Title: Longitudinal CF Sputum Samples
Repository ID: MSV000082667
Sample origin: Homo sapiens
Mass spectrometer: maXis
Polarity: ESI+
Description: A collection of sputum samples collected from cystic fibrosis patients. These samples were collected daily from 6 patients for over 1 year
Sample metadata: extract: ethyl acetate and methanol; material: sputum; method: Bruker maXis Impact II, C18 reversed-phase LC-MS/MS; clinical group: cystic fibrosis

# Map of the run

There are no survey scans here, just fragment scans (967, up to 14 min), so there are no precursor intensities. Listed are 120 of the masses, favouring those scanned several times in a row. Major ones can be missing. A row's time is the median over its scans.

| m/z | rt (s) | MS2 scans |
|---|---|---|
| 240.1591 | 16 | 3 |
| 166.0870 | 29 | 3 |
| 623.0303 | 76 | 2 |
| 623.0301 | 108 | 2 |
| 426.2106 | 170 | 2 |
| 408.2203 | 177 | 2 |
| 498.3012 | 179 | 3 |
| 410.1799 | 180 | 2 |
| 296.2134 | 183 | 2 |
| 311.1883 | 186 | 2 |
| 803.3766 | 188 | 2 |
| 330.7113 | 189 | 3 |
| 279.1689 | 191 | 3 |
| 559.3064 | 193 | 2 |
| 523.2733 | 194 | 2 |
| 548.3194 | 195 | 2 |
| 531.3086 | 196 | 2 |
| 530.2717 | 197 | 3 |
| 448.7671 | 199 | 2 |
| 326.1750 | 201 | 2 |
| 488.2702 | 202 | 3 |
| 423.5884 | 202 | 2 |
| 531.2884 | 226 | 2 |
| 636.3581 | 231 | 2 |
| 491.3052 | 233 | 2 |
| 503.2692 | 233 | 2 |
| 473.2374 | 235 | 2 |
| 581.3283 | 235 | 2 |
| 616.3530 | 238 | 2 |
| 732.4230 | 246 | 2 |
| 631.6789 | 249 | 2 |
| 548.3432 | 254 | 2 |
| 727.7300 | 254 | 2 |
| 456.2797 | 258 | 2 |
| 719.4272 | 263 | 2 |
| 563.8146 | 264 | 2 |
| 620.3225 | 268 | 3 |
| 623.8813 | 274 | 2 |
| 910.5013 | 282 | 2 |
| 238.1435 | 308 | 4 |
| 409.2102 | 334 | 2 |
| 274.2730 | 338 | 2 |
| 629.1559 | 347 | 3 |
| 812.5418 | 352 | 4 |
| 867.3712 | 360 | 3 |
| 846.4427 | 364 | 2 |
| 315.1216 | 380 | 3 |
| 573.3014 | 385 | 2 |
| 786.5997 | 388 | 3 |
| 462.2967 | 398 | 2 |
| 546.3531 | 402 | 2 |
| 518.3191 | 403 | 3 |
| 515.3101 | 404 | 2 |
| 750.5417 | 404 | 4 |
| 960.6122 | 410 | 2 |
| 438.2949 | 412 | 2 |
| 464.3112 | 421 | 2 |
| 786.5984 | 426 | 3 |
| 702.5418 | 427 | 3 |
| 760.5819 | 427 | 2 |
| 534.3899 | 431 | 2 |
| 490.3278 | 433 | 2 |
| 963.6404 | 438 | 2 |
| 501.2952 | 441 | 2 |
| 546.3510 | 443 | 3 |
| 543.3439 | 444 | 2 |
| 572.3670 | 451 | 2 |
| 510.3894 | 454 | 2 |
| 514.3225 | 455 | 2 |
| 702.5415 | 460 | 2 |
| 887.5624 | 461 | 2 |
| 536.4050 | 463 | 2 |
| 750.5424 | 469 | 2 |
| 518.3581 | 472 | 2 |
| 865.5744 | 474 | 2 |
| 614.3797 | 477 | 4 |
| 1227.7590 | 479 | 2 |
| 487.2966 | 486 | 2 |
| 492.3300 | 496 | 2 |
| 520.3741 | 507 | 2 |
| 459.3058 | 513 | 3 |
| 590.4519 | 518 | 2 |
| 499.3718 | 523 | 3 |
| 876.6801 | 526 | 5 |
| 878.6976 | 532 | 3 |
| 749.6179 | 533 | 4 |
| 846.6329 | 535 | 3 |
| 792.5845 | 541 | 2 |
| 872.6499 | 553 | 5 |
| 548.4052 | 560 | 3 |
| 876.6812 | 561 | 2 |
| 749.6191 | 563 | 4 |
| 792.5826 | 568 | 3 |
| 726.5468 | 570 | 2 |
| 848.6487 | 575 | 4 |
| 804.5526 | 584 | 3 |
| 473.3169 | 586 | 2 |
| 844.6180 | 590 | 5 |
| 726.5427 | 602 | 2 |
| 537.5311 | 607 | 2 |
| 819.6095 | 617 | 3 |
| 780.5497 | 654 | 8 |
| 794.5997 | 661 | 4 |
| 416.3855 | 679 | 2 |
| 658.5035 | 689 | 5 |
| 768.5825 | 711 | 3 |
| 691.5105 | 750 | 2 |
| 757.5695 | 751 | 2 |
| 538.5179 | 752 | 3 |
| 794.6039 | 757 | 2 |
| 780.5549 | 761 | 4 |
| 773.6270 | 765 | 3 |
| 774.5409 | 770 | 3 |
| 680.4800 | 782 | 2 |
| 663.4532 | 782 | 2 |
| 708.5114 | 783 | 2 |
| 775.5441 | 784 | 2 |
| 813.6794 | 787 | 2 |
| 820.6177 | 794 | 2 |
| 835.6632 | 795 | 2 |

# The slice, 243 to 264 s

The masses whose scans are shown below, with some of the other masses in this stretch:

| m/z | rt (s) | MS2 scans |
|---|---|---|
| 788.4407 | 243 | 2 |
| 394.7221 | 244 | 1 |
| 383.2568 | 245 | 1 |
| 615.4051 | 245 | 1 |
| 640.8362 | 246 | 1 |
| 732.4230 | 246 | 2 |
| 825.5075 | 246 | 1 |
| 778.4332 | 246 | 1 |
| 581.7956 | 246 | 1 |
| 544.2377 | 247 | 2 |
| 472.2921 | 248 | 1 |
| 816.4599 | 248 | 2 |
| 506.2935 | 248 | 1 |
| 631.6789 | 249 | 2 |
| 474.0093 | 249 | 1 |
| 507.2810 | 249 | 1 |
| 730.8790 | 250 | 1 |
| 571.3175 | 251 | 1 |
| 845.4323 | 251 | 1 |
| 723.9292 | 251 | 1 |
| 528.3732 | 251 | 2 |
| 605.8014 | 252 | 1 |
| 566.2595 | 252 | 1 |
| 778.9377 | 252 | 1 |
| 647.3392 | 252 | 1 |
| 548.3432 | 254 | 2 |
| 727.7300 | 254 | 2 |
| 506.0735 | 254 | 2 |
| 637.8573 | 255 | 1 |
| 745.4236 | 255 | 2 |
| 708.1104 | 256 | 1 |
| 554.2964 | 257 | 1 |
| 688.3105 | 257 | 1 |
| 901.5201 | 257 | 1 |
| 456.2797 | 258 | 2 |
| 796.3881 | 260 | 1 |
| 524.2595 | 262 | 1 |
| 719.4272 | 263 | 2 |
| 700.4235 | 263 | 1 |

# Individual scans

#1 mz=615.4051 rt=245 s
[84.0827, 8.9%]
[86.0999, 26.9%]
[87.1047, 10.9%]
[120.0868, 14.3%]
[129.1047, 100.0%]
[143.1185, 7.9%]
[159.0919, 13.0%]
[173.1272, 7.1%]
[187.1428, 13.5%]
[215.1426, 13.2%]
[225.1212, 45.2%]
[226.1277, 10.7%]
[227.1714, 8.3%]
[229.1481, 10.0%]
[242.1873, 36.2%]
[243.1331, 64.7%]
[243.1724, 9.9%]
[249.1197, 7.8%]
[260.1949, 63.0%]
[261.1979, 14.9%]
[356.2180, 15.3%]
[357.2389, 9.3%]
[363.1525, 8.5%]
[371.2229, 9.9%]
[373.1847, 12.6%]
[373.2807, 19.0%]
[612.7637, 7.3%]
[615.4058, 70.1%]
Ion C29H55N6O8+, likely [M+H]+ of C29H54N6O8; structure open. Confidence 0.91.
Assigned peaks:
m/z 143.1185 C7H15N2O+
m/z 159.0919 C10H11N2+
m/z 173.1272 C8H17N2O2+
m/z 187.1428 C9H19N2O2+
m/z 215.1426 C15H19O+
m/z 249.1197 C8H17N4O5+
m/z 356.2180 C17H30N3O5+
m/z 357.2389 C18H33N2O5+
m/z 363.1525 C13H23N4O8+
m/z 371.2229 C12H31N6O7+
m/z 373.2807 C18H37N4O4+
m/z 615.4058 precursor

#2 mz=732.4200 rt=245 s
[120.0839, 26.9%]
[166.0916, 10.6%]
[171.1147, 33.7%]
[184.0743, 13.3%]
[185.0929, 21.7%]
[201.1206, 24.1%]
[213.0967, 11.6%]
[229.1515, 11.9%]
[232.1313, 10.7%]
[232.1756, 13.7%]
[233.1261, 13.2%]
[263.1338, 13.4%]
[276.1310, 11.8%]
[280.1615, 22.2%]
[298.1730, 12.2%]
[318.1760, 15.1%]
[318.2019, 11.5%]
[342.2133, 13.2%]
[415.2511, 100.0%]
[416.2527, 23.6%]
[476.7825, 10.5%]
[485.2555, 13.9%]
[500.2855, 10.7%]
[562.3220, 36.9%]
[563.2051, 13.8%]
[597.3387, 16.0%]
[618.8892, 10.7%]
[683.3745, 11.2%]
Ion formula probably C36H58N7O9+. A better scan would help confirm this. Confidence 0.66.
Assigned peaks:
m/z 185.0929 C8H13N2O3+
m/z 232.1756 C9H22N5O2+
m/z 263.1338 C9H19N4O5+
m/z 280.1615 C9H22N5O5+
m/z 318.1760 C12H24N5O5+
m/z 683.3745 C35H51N6O8+

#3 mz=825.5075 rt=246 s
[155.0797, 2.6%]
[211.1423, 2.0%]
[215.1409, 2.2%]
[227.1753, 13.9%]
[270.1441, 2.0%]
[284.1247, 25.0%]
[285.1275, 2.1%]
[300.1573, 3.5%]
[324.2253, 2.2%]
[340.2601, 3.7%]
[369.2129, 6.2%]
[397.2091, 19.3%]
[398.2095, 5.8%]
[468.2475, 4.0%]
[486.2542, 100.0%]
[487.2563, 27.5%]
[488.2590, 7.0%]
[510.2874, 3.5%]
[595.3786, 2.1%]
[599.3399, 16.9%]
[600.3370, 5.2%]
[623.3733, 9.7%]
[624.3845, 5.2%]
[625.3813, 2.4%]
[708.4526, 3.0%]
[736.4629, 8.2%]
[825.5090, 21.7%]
Ion formula probably C39H69N8O11+. Confidence 0.76.
Assigned peaks:
m/z 227.1753 C12H23N2O2+
m/z 468.2475 C21H34N5O7+
m/z 736.4629 C36H62N7O9+ loss of C3H7NO2
m/z 825.5090 precursor

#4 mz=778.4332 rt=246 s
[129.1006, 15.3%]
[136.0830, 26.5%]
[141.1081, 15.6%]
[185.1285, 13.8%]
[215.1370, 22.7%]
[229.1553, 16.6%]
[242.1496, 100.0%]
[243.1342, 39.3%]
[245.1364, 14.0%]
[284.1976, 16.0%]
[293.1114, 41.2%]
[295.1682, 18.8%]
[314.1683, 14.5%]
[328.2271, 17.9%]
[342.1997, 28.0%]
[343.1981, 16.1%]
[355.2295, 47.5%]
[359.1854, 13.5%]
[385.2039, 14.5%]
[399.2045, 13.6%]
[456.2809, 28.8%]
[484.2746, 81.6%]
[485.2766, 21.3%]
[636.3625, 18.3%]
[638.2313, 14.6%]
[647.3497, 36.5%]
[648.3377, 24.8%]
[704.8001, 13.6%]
Ion C37H60N7O11+, likely [M+H]+ of C37H59N7O11; structure open. A better scan would help confirm this. Confidence 0.86.
Assigned peaks:
m/z 185.1285 C9H17N2O2+
m/z 229.1553 C11H21N2O3+
m/z 242.1496 C11H20N3O3+
m/z 295.1682 C20H23O2+

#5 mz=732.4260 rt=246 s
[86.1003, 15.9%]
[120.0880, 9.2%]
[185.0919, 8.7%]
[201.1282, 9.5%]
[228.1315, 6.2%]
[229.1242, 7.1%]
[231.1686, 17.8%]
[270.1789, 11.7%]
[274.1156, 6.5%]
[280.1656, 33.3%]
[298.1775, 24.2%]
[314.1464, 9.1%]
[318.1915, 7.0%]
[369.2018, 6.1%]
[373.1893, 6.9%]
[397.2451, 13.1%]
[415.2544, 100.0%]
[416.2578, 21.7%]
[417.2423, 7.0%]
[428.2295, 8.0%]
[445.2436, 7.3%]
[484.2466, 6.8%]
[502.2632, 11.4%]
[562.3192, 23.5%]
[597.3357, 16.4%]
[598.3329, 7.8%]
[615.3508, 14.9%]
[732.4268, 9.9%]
Ion C36H58N7O9+, likely [M+H]+ of C36H57N7O9; structure open. A better scan would help confirm this. Confidence 0.86.
Assigned peaks:
m/z 185.0919 C8H13N2O3+
m/z 201.1282 C14H17O+
m/z 231.1686 C11H23N2O3+
m/z 280.1656 C14H22N3O3+
m/z 314.1464 C12H20N5O5+
m/z 415.2544 C19H35N4O6+
m/z 597.3357 C31H45N6O6+
m/z 732.4268 precursor

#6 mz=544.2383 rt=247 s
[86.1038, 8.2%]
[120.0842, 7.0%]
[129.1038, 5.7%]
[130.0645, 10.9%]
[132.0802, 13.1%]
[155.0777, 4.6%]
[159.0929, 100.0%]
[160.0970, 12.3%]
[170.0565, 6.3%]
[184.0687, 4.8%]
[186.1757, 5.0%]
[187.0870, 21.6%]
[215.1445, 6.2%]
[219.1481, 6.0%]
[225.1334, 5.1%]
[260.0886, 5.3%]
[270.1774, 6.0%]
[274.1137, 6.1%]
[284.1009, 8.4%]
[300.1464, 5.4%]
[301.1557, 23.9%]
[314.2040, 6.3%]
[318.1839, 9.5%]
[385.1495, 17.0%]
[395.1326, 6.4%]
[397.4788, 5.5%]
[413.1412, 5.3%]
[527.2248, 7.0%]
Ion C26H34N5O8+, likely [M+H]+ of C26H33N5O8; structure open.

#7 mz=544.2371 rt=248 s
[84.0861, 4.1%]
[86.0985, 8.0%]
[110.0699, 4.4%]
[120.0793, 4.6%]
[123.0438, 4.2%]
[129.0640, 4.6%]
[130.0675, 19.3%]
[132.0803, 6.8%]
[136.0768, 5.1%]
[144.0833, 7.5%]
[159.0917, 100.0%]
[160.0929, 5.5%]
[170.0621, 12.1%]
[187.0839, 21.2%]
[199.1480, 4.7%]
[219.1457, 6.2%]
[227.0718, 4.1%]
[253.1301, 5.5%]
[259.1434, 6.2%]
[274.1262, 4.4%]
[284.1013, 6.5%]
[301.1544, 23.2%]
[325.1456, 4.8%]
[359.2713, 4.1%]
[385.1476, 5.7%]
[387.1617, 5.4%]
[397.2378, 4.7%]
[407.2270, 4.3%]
Ion C26H34N5O8+, likely [M+H]+ of C26H33N5O8; structure open. A better scan would help confirm this. Confidence 0.71.
Assigned peaks:
m/z 110.0699 C5H8N3+
m/z 120.0793 C8H10N+
m/z 123.0438 C7H7O2+
m/z 132.0803 C9H10N+
m/z 159.0917 C10H11N2+
m/z 199.1480 C15H19+
m/z 219.1457 C8H19N4O3+
m/z 259.1434 C15H19N2O2+
m/z 284.1013 C15H14N3O3+
m/z 301.1544 C17H21N2O3+
m/z 385.1476 C19H21N4O5+
m/z 407.2270 C20H31N4O5+

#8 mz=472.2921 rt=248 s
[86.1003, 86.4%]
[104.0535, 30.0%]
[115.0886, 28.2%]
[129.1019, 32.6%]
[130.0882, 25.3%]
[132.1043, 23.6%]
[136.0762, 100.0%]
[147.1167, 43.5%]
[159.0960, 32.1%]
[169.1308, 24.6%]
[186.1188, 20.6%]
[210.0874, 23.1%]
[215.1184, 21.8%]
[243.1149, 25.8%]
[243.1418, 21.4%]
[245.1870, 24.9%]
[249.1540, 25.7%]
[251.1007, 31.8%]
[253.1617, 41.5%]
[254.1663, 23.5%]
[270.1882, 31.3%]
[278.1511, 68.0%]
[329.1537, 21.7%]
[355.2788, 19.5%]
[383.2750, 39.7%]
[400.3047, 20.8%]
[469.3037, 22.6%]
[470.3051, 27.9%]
By mass alone: 147.1167 C11H15+, 136.0762 C8H10NO+. Commonly read as 136.0762 (tyrosine immonium), though other structures fit. No formula scored well. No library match.

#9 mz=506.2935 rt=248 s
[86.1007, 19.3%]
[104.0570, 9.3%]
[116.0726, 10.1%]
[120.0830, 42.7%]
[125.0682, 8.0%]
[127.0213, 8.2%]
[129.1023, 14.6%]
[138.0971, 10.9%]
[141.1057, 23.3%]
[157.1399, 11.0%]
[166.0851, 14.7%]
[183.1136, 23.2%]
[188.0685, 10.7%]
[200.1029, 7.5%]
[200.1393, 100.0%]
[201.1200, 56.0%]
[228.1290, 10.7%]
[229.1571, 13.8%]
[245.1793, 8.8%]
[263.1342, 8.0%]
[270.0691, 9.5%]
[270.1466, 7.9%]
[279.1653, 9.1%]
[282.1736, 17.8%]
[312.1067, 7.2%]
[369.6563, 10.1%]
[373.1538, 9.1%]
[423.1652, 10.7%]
Ion formula probably C25H40N5O6+. A better scan would help confirm this. Confidence 0.75.
Assigned peaks:
m/z 129.1023 C6H13N2O+
m/z 166.0851 C9H12NO2+
m/z 183.1136 C9H15N2O2+
m/z 200.1029 C8H14N3O3+
m/z 200.1393 C9H18N3O2+
m/z 228.1290 C5H18N5O5+
m/z 229.1571 C16H21O+
m/z 263.1342 C9H19N4O5+
m/z 279.1653 C10H23N4O5+
m/z 282.1736 C18H22N2O+•

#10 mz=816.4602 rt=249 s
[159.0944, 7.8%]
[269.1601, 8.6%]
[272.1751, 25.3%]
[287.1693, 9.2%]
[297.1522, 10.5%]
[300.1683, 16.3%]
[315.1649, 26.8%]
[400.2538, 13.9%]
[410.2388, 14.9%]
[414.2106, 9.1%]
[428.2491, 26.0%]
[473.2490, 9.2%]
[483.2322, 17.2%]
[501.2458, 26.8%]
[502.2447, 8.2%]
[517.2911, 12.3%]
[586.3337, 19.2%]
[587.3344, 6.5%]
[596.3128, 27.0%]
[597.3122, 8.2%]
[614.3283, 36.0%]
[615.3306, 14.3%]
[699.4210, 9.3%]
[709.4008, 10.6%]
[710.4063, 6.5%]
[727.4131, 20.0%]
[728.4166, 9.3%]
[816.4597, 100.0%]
Ion formula probably C39H62N9O10+. Confidence 0.52.
Assigned peaks:
m/z 272.1751 C16H22N3O+
m/z 699.4210 C35H55N8O7+
m/z 709.4008 C36H53N8O7+
m/z 727.4131 C36H55N8O8+ loss of C3H7NO2
m/z 816.4597 precursor

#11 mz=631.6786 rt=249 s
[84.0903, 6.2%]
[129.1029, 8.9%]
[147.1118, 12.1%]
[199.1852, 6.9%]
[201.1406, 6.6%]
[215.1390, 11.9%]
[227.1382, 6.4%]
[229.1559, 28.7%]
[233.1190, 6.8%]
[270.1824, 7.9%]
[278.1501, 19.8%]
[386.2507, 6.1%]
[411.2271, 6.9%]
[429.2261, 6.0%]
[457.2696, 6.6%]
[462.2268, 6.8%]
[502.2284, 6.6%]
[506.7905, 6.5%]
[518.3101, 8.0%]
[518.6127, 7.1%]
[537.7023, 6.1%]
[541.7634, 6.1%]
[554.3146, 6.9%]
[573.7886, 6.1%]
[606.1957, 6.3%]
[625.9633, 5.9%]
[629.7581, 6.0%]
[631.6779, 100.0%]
By mass alone: 147.1118 C6H15N2O2+, 129.1029 C6H13N2O+. No formula scored well. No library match.

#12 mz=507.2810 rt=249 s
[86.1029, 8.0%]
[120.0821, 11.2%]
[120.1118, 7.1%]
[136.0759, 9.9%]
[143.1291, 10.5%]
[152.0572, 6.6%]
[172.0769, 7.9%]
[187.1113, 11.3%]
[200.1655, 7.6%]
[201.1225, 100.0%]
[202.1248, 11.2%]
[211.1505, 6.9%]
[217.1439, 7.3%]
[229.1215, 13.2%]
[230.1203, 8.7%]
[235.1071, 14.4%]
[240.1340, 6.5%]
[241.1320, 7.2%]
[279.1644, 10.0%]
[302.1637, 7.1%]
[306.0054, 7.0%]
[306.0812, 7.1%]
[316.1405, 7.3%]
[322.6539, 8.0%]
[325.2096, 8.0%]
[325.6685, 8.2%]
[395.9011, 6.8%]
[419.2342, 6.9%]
Ion C25H39N4O7+, likely [M+H]+ of C25H38N4O7; structure open. A better scan would help confirm this. Confidence 0.72.
Assigned peaks:
m/z 120.1118 C4H14N3O+
m/z 136.0759 C8H10NO+
m/z 143.1291 C6H15N4+
m/z 187.1113 C13H15O+
m/z 200.1655 C11H22NO2+
m/z 201.1225 C9H17N2O3+
m/z 229.1215 C15H17O2+
m/z 235.1071 C12H15N2O3+
m/z 240.1340 C11H18N3O3+
m/z 241.1320 C15H17N2O+
m/z 279.1644 C10H23N4O5+
Candidates for C25H38N4O7 [M+H]+, with the chance of each:
CC(C)CC(NC(=O)C(NC(=O)C(N)CCC(=O)O)C(C)C)C(=O)NC(Cc1ccccc1)C(=O)O: 0.17
none of these: 0.83

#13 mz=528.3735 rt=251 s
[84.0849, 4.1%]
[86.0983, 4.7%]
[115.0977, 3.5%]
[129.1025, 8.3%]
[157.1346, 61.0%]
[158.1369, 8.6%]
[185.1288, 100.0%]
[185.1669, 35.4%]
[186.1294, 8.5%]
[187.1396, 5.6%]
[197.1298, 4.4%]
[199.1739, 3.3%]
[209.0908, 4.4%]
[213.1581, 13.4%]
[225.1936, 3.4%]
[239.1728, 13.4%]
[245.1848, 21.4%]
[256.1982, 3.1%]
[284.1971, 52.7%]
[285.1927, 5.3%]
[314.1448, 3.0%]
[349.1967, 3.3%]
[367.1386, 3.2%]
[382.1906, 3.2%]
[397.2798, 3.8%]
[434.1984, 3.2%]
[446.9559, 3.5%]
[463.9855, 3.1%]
Ion C26H50N5O6+, likely [M+H]+ of C26H49N5O6; structure open. Confidence 0.96.
Assigned peaks:
m/z 129.1025 C6H13N2O+
m/z 185.1288 C9H17N2O2+
m/z 209.0908 C10H13N2O3+
m/z 213.1581 C11H21N2O2+
m/z 239.1728 C11H21N5O+•
m/z 245.1848 C12H25N2O3+
m/z 284.1971 C14H26N3O3+

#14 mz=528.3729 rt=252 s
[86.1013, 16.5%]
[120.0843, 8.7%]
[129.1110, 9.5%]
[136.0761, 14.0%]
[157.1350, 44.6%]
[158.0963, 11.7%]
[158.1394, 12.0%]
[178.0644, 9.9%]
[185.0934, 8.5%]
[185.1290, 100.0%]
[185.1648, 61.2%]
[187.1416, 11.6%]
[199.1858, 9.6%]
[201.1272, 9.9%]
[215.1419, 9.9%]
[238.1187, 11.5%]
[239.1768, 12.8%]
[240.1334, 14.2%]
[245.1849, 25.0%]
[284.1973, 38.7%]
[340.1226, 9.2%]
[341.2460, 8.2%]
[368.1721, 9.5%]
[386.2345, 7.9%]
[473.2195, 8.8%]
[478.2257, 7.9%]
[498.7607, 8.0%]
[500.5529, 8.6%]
Ion formula probably C26H50N5O6+. A better scan would help confirm this. Confidence 0.79.
Assigned peaks:
m/z 136.0761 C8H10NO+
m/z 158.0963 C11H12N+
m/z 178.0644 C13H8N+
m/z 185.1290 C9H17N2O2+
m/z 185.1648 C10H21N2O+
m/z 201.1272 C14H17O+
m/z 215.1419 C15H19O+
m/z 238.1187 C11H16N3O3+
m/z 240.1334 C11H18N3O3+
m/z 245.1849 C12H25N2O3+
m/z 284.1973 C14H26N3O3+
m/z 341.2460 C23H33O2+
Candidates for C26H49N5O6 [M+H]+, with the chance of each:
CC(C)CC(N)C(=O)NC(C(=O)NC(C)C(=O)NC(CC(C)C)C(=O)NC(CC(C)C)C(=O)O)C(C)C: 0.11
none of these: 0.89

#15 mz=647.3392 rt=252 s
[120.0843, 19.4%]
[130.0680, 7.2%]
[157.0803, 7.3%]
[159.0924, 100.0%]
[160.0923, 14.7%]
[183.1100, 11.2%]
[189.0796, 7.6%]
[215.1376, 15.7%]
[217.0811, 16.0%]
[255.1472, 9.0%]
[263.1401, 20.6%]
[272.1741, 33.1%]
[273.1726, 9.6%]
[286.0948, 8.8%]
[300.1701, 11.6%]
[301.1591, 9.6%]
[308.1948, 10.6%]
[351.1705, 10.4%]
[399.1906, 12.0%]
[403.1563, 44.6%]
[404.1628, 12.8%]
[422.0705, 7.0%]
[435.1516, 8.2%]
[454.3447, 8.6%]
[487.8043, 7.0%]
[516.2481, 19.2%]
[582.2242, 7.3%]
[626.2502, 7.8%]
Ion formula probably C31H47N6O9+. A better scan would help confirm this. Confidence 0.69.
Assigned peaks:
m/z 159.0924 C10H11N2+
m/z 183.1100 C7H13N5O+•
m/z 215.1376 C10H19N2O3+
m/z 263.1401 C14H19N2O3+
m/z 272.1741 C16H22N3O+
m/z 300.1701 C17H22N3O2+
m/z 308.1948 C16H26N3O3+
m/z 351.1705 C21H23N2O3+
m/z 399.1906 C22H27N2O5+
m/z 403.1563 C14H23N6O8+
m/z 404.1628 C16H26N3O9+
m/z 435.1516 C19H23N4O8+
m/z 454.3447 C28H44N3O2+
m/z 516.2481 C30H34N3O5+

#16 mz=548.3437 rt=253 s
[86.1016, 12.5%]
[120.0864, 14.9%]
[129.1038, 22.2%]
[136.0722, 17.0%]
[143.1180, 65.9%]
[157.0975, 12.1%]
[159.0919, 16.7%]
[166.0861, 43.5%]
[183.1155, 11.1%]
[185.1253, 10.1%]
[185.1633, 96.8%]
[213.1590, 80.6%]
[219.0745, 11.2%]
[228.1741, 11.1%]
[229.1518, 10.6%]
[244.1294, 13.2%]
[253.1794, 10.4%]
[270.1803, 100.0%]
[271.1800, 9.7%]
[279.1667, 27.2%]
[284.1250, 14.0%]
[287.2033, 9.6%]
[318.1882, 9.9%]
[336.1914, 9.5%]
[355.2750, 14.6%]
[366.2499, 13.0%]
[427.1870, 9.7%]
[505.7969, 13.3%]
Ion C28H46N5O6+, likely [M+H]+ of C28H45N5O6; structure open. A better scan would help confirm this. Confidence 0.93.
Assigned peaks:
m/z 136.0722 C3H10N3O3+
m/z 143.1180 C7H15N2O+
m/z 157.0975 C7H13N2O2+
m/z 159.0919 C10H11N2+
m/z 166.0861 C9H12NO2+
m/z 183.1155 C14H15+
m/z 185.1633 C10H21N2O+
m/z 213.1590 C11H21N2O2+
m/z 228.1741 C16H22N+
m/z 244.1294 C10H18N3O4+
m/z 253.1794 C15H25O3+
m/z 270.1803 C13H24N3O3+
m/z 271.1800 C17H23N2O+
m/z 279.1667 C10H23N4O5+
m/z 336.1914 C17H26N3O4+
m/z 355.2750 C23H35N2O+
m/z 366.2499 C18H32N5O3+

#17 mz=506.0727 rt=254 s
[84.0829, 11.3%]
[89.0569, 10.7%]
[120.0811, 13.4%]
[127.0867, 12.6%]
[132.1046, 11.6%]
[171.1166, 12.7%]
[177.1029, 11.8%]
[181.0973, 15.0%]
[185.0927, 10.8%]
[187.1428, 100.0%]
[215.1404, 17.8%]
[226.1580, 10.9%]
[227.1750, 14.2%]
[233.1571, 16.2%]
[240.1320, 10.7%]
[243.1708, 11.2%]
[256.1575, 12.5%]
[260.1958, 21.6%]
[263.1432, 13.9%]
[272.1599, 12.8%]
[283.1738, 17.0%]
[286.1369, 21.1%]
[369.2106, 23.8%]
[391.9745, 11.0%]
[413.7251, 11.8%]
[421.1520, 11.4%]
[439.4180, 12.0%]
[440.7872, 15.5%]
By mass alone: 171.1166 C13H15+, 120.0811 C8H10N+. No formula scored well. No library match.

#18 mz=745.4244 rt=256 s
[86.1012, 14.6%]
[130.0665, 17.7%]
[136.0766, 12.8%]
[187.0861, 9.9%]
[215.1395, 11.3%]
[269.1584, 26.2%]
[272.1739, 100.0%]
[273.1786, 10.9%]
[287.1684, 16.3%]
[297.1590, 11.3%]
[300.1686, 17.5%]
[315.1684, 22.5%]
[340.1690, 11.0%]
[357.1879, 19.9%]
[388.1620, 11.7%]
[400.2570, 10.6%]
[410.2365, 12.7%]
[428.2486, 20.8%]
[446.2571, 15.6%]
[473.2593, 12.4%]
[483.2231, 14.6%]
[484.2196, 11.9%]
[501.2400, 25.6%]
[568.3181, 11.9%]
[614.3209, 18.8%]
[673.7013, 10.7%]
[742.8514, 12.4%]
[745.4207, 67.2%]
Ion C36H57N8O9+, likely [M+H]+ of C36H56N8O9; structure open. A better scan would help confirm this. Confidence 0.88.
Assigned peaks:
m/z 187.0861 C11H11N2O+
m/z 215.1395 C10H19N2O3+
m/z 272.1739 C16H22N3O+
m/z 297.1590 C18H21N2O2+
m/z 300.1686 C17H22N3O2+
m/z 483.2231 C25H31N4O6+
m/z 484.2196 C24H30N5O6+
m/z 501.2400 C19H33N8O8+
m/z 745.4207 precursor

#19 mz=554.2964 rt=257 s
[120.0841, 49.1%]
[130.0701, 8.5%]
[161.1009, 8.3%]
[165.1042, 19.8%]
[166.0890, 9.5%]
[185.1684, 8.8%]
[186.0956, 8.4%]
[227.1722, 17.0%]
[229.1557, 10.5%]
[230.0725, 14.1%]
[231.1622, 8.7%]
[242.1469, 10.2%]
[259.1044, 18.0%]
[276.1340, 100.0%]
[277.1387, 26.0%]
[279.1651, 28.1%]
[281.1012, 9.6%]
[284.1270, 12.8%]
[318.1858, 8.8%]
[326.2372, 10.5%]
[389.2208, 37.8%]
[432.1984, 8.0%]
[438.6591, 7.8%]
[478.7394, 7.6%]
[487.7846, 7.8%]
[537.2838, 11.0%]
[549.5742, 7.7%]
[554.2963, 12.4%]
Ion formula probably C29H40N5O6+. Confidence 0.58.
Assigned peaks:
m/z 229.1557 C11H21N2O3+
m/z 230.0725 C17H10O+•
m/z 242.1469 C6H20N5O5+
m/z 276.1340 C14H18N3O3+
m/z 279.1651 C10H23N4O5+
m/z 284.1270 C17H18NO3+
m/z 318.1858 C22H24NO+
m/z 389.2208 C25H29N2O2+
m/z 554.2963 precursor
Candidates for C29H39N5O6 [M+H]+, with the chance of each:
CC(C)CC(NC(=O)C(CCC(N)=O)NC(=O)C(N)Cc1ccccc1)C(=O)NC(Cc1ccccc1)C(=O)O (in silico): 0.08
CCC(C)C(NC(=O)C(CCC(N)=O)NC(=O)C(N)Cc1ccccc1)C(=O)NC(Cc1ccccc1)C(=O)O (in silico): 0.03
none of these: 0.89

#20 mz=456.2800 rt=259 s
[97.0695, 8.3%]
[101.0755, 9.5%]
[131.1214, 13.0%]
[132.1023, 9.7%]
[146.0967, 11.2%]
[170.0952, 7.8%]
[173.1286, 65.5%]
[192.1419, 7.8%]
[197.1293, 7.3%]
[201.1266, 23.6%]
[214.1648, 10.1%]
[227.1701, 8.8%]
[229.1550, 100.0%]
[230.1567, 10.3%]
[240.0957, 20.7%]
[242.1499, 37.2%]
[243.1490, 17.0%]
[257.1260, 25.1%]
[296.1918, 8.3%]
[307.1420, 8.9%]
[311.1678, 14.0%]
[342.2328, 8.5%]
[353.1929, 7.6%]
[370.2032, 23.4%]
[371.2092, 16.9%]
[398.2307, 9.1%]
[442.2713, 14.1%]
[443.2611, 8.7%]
By mass alone: 146.0967 C10H12N+, 132.1023 C6H14NO2+. No formula scored well. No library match.

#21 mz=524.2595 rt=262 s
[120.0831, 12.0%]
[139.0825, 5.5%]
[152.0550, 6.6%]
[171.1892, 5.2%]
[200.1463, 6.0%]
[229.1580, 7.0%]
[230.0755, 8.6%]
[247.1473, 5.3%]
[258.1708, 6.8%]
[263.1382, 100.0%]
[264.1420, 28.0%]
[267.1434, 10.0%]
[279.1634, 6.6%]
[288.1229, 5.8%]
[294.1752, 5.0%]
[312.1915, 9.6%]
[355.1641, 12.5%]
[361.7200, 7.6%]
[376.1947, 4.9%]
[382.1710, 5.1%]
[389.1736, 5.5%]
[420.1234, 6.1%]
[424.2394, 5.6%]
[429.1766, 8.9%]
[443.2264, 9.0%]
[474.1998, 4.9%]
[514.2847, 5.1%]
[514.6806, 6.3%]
Ion formula probably C30H38NO7+. A better scan would help confirm this.

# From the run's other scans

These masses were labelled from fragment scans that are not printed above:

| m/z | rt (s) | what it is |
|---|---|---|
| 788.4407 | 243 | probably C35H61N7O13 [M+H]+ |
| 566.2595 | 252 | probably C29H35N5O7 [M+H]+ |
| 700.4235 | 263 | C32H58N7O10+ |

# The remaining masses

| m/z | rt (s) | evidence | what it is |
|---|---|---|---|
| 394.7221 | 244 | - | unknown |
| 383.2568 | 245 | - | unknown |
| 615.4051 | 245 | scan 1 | probably C29H54N6O8 [M+H]+ |
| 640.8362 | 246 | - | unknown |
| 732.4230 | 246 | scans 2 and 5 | probably C36H57N7O9 [M+H]+ |
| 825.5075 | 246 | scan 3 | tentatively C39H69N8O11+ |
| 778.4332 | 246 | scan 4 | probably C37H59N7O11 [M+H]+ |
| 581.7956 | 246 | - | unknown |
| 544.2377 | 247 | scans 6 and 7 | probably C26H33N5O8 [M+H]+ |
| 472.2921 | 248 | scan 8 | unknown |
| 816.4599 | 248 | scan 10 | tentatively C39H62N9O10+ |
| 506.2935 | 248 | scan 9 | tentatively C25H40N5O6+ |
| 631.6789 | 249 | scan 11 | unknown |
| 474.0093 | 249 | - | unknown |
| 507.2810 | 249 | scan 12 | probably C25H38N4O7 [M+H]+ |
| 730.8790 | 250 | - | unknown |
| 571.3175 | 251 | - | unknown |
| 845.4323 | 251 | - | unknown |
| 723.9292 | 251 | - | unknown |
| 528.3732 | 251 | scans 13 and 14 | probably C26H49N5O6 [M+H]+ |
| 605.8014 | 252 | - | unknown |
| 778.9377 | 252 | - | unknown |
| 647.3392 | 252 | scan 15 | tentatively C31H47N6O9+ |
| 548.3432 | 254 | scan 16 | probably C28H45N5O6 [M+H]+ |
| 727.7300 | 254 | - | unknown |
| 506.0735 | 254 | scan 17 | unknown |
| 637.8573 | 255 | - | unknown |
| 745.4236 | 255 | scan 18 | probably C36H56N8O9 [M+H]+ |
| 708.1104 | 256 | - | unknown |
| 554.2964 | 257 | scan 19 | tentatively C29H40N5O6+ |
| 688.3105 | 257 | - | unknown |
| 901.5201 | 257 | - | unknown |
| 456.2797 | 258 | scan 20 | unknown |
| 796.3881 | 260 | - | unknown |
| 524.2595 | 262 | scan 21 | tentatively C30H38NO7+ |
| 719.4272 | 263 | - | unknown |